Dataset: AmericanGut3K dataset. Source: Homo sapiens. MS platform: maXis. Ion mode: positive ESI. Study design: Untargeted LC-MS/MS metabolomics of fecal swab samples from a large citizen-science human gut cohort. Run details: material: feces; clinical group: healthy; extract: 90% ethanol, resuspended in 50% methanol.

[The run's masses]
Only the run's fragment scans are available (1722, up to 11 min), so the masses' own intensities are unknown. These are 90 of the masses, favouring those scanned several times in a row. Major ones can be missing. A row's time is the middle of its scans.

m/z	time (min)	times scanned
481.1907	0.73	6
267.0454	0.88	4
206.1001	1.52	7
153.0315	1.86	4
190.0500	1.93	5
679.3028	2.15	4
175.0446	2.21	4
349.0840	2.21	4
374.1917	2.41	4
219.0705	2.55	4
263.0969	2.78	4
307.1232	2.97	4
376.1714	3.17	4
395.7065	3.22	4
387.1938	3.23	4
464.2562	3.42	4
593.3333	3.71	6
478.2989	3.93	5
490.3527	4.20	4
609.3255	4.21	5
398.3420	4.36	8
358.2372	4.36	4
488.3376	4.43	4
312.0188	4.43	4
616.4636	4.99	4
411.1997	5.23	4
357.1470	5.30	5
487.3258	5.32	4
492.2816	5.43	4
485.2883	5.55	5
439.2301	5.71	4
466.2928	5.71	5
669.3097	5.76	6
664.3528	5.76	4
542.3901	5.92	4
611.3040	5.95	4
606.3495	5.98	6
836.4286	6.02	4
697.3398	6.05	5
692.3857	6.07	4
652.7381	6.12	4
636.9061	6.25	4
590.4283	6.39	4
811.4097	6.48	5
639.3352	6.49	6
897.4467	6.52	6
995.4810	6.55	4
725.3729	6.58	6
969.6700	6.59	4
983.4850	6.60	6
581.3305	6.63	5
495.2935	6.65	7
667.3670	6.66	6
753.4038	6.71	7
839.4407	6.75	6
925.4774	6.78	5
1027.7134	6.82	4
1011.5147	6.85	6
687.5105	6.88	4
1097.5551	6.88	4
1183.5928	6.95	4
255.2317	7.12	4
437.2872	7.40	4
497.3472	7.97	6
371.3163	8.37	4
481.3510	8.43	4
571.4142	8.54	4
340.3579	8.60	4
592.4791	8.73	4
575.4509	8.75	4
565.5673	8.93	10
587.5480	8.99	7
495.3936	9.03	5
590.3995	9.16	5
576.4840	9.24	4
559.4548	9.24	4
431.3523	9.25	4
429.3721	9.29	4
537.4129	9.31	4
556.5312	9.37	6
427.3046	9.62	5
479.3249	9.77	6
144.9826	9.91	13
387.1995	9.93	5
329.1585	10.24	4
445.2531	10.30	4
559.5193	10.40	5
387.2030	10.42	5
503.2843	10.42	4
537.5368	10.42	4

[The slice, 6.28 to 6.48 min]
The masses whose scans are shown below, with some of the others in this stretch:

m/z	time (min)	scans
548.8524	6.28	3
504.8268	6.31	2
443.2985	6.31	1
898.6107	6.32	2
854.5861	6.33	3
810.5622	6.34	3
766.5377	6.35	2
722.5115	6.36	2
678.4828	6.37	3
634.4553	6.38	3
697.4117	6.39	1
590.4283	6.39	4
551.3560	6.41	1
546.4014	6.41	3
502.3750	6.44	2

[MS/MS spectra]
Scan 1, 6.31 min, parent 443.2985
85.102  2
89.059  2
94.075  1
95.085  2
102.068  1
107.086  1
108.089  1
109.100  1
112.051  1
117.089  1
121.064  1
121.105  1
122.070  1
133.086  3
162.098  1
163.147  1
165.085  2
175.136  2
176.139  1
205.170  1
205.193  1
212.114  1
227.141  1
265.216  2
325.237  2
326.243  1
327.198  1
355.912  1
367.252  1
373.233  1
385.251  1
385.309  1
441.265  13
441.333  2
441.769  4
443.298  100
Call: The ion is C22H44NaO7+. Another ion of the same compound would help confirm this.

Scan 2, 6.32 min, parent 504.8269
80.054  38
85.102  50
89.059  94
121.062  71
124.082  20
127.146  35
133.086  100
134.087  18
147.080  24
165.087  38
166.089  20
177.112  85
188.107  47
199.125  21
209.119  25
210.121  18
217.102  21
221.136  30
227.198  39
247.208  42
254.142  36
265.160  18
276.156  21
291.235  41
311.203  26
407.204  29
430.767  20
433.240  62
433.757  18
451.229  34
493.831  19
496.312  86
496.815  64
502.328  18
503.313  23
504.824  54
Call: Small ions: 89.059 C4H9O2+.

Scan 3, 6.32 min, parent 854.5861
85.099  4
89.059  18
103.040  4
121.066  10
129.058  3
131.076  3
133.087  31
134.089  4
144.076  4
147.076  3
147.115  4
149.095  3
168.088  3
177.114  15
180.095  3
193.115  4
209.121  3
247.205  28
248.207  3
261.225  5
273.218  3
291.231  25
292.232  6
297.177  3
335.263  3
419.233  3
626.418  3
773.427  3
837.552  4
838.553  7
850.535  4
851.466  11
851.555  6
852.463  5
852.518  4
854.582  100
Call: Tentative composition C43H84NO15+. A better scan would help confirm this.

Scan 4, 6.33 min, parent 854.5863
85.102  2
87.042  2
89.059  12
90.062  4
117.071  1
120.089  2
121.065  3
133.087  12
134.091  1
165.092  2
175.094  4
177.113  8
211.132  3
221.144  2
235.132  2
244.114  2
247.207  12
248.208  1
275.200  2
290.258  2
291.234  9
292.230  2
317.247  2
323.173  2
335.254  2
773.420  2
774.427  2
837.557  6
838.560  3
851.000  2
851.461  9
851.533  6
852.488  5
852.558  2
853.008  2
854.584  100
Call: Tentative composition C43H84NO15+. A better scan would help confirm this.

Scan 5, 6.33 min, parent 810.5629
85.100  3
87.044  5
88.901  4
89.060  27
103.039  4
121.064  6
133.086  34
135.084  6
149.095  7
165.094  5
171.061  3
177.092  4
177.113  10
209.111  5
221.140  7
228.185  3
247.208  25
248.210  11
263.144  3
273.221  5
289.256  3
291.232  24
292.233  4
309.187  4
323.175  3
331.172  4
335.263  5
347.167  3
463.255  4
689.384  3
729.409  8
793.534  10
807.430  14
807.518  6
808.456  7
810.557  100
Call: Tentative composition C41H80NO14+. A better scan would help confirm this.
Peak assignments: 85.100 = C6H13+ | 87.044 = C4H7O2+ | 89.060 = C4H9O2+ | 103.039 = C4H7O3+ | 121.064 = C8H9O+ | 149.095 = C10H13O+ | 221.140 = C13H19NO2+• | 263.144 = C19H19O+ | 273.221 = C19H29O+ | 291.232 = C19H31O2+ | 463.255 = C22H39O10+ | 793.534 = C41H77O14+ loss of NH3 | 810.557 = C41H80NO14+ precursor

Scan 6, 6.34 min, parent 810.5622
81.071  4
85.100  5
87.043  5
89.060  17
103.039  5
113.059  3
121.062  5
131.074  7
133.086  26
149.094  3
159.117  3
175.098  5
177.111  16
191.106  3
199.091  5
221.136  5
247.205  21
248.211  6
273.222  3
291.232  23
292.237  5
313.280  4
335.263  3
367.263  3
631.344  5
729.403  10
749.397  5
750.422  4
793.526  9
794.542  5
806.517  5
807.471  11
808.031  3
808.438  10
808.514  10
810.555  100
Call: Tentatively CCCCCCCCCc1ccc(OCCOCCOCCOCCOCCOCCOCCOCCOCCOCCOCCOCCOCCO)cc1 (C41H76O14, [M+NH4]+). A better scan would help confirm this.
Chance of each structure for C41H76O14 [M+NH4]+: 0.62 CCCCCCCCCc1ccc(OCCOCCOCCOCCOCCOCCOCCOCCOCCOCCOCCOCCOCCO)cc1 | 0.38 something else
Peak assignments: 85.100 = C6H13+ | 89.060 = C4H9O2+ | 103.039 = C4H7O3+ | 113.059 = C6H9O2+ | 159.117 = C12H15+ | 175.098 = C11H13NO+• | 177.111 = C8H17O4+ | 191.106 = C12H15O2+ | 247.205 = C17H27O+ | 273.222 = C19H29O+ | 291.232 = C19H31O2+ | 367.263 = C25H35O2+ | 793.526 = C41H77O14+ loss of NH3 | 810.555 = C41H80NO14+ precursor

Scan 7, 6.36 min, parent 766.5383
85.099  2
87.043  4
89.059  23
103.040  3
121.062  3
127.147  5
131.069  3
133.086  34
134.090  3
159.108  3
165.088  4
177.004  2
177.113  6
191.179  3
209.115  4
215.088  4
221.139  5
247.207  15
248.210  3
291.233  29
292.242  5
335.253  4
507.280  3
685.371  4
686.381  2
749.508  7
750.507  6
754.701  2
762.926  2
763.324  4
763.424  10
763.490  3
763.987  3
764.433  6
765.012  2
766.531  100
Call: Neutral losses: NH3 to 749.508. Small ions: 127.147 C9H19+, 89.059 C4H9O2+, 87.043 C4H7O2+.

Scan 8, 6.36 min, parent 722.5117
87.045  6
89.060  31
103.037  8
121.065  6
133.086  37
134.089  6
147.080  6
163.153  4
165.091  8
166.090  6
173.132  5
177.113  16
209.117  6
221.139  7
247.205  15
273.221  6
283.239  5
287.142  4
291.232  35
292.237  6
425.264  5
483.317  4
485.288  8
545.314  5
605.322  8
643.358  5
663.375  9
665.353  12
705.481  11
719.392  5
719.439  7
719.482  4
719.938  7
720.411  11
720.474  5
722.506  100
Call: Tentative composition C41H73NO7P+. The call may need more than this one scan.
Peak assignments: 121.065 = C8H9O+ | 147.080 = C10H11O+ | 165.091 = C10H13O2+ | 173.132 = C13H17+ | 209.117 = C12H17O3+ | 247.205 = C17H27O+ | 273.221 = C19H29O+ | 291.232 = C19H31O2+ | 425.264 = C20H42O7P+ | 485.288 = C25H44NO6P+• | 705.481 = C41H70O7P+ loss of NH3 | 722.506 = C41H73NO7P+ precursor

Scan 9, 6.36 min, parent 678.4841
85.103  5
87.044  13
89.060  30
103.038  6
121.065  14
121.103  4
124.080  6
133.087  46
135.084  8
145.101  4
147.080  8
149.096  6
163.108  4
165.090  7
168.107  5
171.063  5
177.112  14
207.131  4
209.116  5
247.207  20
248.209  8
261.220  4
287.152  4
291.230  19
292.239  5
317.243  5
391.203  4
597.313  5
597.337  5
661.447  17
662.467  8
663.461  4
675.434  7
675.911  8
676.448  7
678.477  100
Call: Tentative composition C35H68NO11+.
Peak assignments: 87.044 = C4H7O2+ | 89.060 = C4H9O2+ | 103.038 = C4H7O3+ | 121.065 = C8H9O+ | 145.101 = C11H13+ | 147.080 = C10H11O+ | 149.096 = C10H13O+ | 165.090 = C10H13O2+ | 177.112 = C8H17O4+ | 209.116 = C12H17O3+ | 261.220 = C18H29O+ | 291.230 = C19H31O2+ | 292.239 = C19H32O2+• | 661.447 = C35H65O11+ loss of NH3 | 678.477 = C35H68NO11+ precursor

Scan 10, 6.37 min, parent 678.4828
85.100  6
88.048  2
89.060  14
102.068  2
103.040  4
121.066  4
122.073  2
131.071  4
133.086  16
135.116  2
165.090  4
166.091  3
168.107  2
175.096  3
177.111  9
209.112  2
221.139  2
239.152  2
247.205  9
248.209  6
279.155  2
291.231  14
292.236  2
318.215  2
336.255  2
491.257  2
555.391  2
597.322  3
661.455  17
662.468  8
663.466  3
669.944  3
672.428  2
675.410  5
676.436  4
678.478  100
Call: Ion C35H68NO11+, likely [M+NH4]+ of C35H64O11; structure open. A better scan would help confirm this.
Chance of each structure for C35H64O11 [M+NH4]+: 0.21 CCCCCCCCCc1ccc(OCCOCCOCCOCCOCCOCCOCCOCCOCCOCCO)cc1 | 0.11 CCCCCCC(C)(C)c1ccc(OCCOCCOCCOCCOCCOCCOCCOCCOCCOCCO)cc1 | 0.05 CCCCCCCCCc1ccccc1OCCOCCOCCOCCOCCOCCOCCOCCOCCOCCO | 0.03 CC(C)CC(C)CC(C)c1ccc(OCCOCCOCCOCCOCCOCCOCCOCCOCCOCCO)cc1 | 0.60 something else
Peak assignments: 85.100 = C6H13+ | 89.060 = C4H9O2+ | 122.073 = C8H10O+• | 131.071 = C6H11O3+ | 135.116 = C10H15+ | 165.090 = C10H13O2+ | 175.096 = C8H15O4+ | 177.111 = C8H17O4+ | 221.139 = C10H21O5+ | 247.205 = C17H27O+ | 291.231 = C19H31O2+ | 661.455 = C35H65O11+ loss of NH3 | 678.478 = C35H68NO11+ precursor

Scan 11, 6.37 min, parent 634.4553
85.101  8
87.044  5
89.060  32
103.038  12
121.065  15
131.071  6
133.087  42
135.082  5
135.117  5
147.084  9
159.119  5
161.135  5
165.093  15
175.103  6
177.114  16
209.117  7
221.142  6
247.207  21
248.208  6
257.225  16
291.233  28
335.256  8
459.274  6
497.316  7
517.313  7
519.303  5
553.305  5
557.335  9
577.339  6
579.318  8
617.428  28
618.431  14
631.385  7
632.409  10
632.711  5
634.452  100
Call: Tentative composition C33H64NO10+.
Peak assignments: 85.101 = C6H13+ | 87.044 = C4H7O2+ | 89.060 = C4H9O2+ | 121.065 = C8H9O+ | 131.071 = C6H11O3+ | 135.117 = C10H15+ | 177.114 = C11H15NO+• | 209.117 = C12H17O3+ | 257.225 = C19H29+ | 291.233 = C19H31O2+ | 335.256 = C21H35O3+ | 617.428 = C33H61O10+ loss of NH3 | 634.452 = C33H64NO10+ precursor

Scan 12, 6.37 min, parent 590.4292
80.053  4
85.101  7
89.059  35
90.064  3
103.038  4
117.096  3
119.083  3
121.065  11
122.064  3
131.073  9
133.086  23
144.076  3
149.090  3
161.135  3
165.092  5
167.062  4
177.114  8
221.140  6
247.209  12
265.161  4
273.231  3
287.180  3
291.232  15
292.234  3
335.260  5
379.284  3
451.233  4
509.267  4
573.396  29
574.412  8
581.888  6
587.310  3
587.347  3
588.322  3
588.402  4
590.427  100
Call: The ion is C31H60NO9+. A better scan would help confirm this.
Peak assignments: 85.101 = C6H13+ | 103.038 = C4H7O3+ | 121.065 = C8H9O+ | 287.180 = C22H23+ | 291.232 = C19H31O2+ | 573.396 = C31H57O9+ loss of NH3 | 590.427 = C31H60NO9+ precursor

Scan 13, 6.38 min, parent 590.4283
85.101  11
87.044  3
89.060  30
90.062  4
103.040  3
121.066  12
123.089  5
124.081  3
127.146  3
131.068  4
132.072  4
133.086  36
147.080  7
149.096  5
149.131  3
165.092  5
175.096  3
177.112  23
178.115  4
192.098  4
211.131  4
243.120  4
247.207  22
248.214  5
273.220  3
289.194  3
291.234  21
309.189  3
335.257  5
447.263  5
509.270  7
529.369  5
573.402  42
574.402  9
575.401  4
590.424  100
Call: Tentatively CCCCCCCCCc1ccc(OCCOCCOCCOCCOCCOCCOCCOCCO)cc1 or a related isomer (C31H56O9, [M+NH4]+). A better scan would help confirm this.
Chance of each structure for C31H56O9 [M+NH4]+: 0.38 CCCCCCCCCc1ccc(OCCOCCOCCOCCOCCOCCOCCOCCO)cc1 | 0.18 CCCCCCC(C)(C)c1ccc(OCCOCCOCCOCCOCCOCCOCCOCCO)cc1 | 0.04 CCCCCCCCCc1ccccc1OCCOCCOCCOCCOCCOCCOCCOCCO | 0.03 CCC(C)CCC(CC)c1ccc(OCCOCCOCCOCCOCCOCCOCCOCCO)cc1 | 0.37 something else
Peak assignments: 85.101 = C6H13+ | 87.044 = C4H7O2+ | 147.080 = C10H11O+ | 149.096 = C10H13O+ | 175.096 = C8H15O4+ | 248.214 = C17H28O+• | 273.220 = C19H29O+ | 289.194 = C22H25+ | 309.189 = C14H29O7+ | 573.402 = C31H57O9+ loss of NH3 | 590.424 = C31H60NO9+ precursor

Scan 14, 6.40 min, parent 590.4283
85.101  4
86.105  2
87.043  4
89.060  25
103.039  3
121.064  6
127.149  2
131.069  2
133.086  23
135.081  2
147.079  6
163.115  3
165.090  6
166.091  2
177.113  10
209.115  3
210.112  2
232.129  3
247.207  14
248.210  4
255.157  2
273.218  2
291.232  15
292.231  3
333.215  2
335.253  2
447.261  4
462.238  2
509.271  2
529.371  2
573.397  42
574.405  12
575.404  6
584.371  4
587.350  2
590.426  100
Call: Ion C31H60NO9+, likely [M+NH4]+ of C31H56O9; structure open.
Chance of each structure for C31H56O9 [M+NH4]+: 0.19 CCCCCCC(C)(C)c1ccc(OCCOCCOCCOCCOCCOCCOCCOCCO)cc1 | 0.18 CCCCCCCCCc1ccc(OCCOCCOCCOCCOCCOCCOCCOCCO)cc1 | 0.63 something else
Peak assignments: 85.101 = C6H13+ | 87.043 = C4H7O2+ | 103.039 = C4H7O3+ | 121.064 = C8H9O+ | 147.079 = C10H11O+ | 165.090 = C10H13O2+ | 210.112 = C11H16NO3+ | 291.232 = C19H31O2+ | 529.371 = C29H53O8+ loss of C2H7NO | 573.397 = C31H57O9+ loss of NH3 | 590.426 = C31H60NO9+ precursor

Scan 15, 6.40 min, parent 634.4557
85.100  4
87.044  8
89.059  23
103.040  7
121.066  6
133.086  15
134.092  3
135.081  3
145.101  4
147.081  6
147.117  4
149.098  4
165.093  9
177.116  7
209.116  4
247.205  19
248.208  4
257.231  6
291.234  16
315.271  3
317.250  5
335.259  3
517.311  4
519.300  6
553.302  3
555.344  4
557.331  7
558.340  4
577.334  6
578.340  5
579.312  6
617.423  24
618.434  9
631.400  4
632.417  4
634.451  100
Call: Tentatively Nonoxynol-9, CCCCCCCCCc1ccc(OCCOCCOCCOCCOCCOCCOCCOCCOCCO)cc1 (C33H60O10, [M+NH4]+).
Chance of each structure for C33H60O10 [M+NH4]+: 0.66 Nonoxynol-9, CCCCCCCCCc1ccc(OCCOCCOCCOCCOCCOCCOCCOCCOCCO)cc1 | 0.05 CCC(C)CC(C)(CC)c1ccc(OCCOCCOCCOCCOCCOCCOCCOCCOCCO)cc1 | 0.05 CCC(C)CCC(CC)c1ccc(OCCOCCOCCOCCOCCOCCOCCOCCOCCO)cc1 | 0.03 CCCCCCC(C)(C)c1ccc(OCCOCCOCCOCCOCCOCCOCCOCCOCCO)cc1 | 0.21 something else
Peak assignments: 87.044 = C4H7O2+ | 89.059 = C4H9O2+ | 103.040 = C4H7O3+ | 135.081 = C9H11O+ | 145.101 = C11H13+ | 147.081 = C10H11O+ | 147.117 = C11H15+ | 209.116 = C12H17O3+ | 247.205 = C17H27O+ | 335.259 = C21H35O3+ | 617.423 = C33H61O10+ loss of NH3 | 634.451 = C33H64NO10+ precursor

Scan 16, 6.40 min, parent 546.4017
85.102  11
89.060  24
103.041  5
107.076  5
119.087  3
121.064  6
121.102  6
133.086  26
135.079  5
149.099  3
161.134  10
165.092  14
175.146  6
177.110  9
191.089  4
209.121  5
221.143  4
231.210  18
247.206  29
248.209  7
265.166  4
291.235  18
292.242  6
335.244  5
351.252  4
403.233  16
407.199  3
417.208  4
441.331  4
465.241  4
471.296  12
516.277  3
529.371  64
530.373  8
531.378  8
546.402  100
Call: Ion C29H56NO8+, likely [M+NH4]+ of C29H52O8; structure open.
Chance of each structure for C29H52O8 [M+NH4]+: 0.21 CCCCCCC(C)(C)c1ccc(OCCOCCOCCOCCOCCOCCOCCO)cc1 | 0.12 CCCCCCCCCc1ccc(OCCOCCOCCOCCOCCOCCOCCO)cc1 | 0.67 something else
Peak assignments: 85.102 = C6H13+ | 121.064 = C8H9O+ | 121.102 = C9H13+ | 231.210 = C17H27+ | 247.206 = C17H27O+ | 265.166 = C12H25O6+ | 403.233 = C20H35O8+ | 529.371 = C29H53O8+ loss of NH3 | 546.402 = C29H56NO8+ precursor

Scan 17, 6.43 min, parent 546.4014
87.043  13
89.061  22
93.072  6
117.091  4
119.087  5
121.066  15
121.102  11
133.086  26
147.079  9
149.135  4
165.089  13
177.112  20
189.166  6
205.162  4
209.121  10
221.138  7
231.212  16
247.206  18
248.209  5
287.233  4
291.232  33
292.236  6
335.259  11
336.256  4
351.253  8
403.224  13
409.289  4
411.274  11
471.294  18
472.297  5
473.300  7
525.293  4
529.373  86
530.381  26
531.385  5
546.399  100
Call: Ion C29H56NO8+, likely [M+NH4]+ of C29H52O8; structure open.
Chance of each structure for C29H52O8 [M+NH4]+: 0.21 CCCCCCC(C)(C)c1ccc(OCCOCCOCCOCCOCCOCCOCCO)cc1 | 0.12 CCCCCCCCCc1ccc(OCCOCCOCCOCCOCCOCCOCCO)cc1 | 0.67 something else
Peak assignments: 87.043 = C4H7O2+ | 117.091 = C6H13O2+ | 121.066 = C8H9O+ | 121.102 = C9H13+ | 247.206 = C17H27O+ | 291.232 = C19H31O2+ | 529.373 = C29H53O8+ loss of NH3 | 546.399 = C29H56NO8+ precursor

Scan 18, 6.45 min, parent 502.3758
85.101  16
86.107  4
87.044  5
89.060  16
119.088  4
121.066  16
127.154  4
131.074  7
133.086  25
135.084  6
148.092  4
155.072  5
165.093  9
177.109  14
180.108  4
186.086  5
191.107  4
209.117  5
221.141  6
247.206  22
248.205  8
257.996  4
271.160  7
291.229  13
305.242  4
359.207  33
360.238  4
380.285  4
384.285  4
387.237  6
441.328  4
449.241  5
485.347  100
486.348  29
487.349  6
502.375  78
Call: Tentative composition C27H52NO7+. A better scan would help confirm this.
Chance of each structure for C27H48O7 [M+NH4]+: 0.27 CCCCCCCCCc1ccc(OCCOCCOCCOCCOCCOCCO)cc1 | 0.21 CCCCCCCCCc1ccccc1OCCOCCOCCOCCOCCOCCO | 0.52 something else
Peak assignments: 85.101 = C6H13+ | 87.044 = C4H7O2+ | 121.066 = C8H9O+ | 191.107 = C12H15O2+ | 209.117 = C12H17O3+ | 247.206 = C17H27O+ | 359.207 = C18H31O7+ | 360.238 = C18H34NO6+ | 387.237 = C20H35O7+ | 485.347 = C27H49O7+ loss of NH3 | 502.375 = C27H52NO7+ precursor

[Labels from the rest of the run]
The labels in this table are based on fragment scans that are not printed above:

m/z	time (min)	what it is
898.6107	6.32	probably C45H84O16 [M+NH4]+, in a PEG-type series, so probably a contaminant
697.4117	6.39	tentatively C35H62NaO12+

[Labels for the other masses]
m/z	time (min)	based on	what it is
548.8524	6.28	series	probably a PEG-type polymer or detergent, one of a series with steps of C2H4O
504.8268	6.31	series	probably a PEG-type polymer or detergent, one of a series with steps of C2H4O
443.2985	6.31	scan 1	probably C22H44NaO7+
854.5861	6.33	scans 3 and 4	tentatively C43H84NO15+, in a PEG-type series, so probably a contaminant
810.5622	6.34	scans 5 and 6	tentatively CCCCCCCCCc1ccc(OCCOCCOCCOCCOCCOCCOCCOCCOCCOCCOCCOCCOCCO)cc1, C41H76O14 [M+NH4]+, usually a lab contaminant
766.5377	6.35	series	probably a PEG-type polymer or detergent, one of a series with steps of C2H4O
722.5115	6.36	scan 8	tentatively C41H73NO7P+, in a PEG-type series, so probably a contaminant
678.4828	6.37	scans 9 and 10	probably C35H64O11 [M+NH4]+, in a PEG-type series, so probably a contaminant
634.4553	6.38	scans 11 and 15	tentatively Nonoxynol-9, C33H60O10 [M+NH4]+, usually a lab contaminant
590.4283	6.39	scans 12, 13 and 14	tentatively CCCCCCCCCc1ccc(OCCOCCOCCOCCOCCOCCOCCOCCO)cc1 or an isomer, C31H56O9 [M+NH4]+, usually a lab contaminant
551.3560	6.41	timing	probably [M+Na]+ of the molecule that gives 546.4014 (C29H52O8), in a PEG-type series, so probably a contaminant
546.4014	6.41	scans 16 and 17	probably C29H52O8 [M+NH4]+, in a PEG-type series, so probably a contaminant
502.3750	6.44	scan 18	tentatively C27H52NO7+, in a PEG-type series, so probably a contaminant

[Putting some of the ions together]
- At 6.41 min, 2 masses probably come from one molecule, C29H52O8, in a PEG-type series, so probably a contaminant: 546.4014 [M+NH4]+ and 551.3560 [M+Na]+.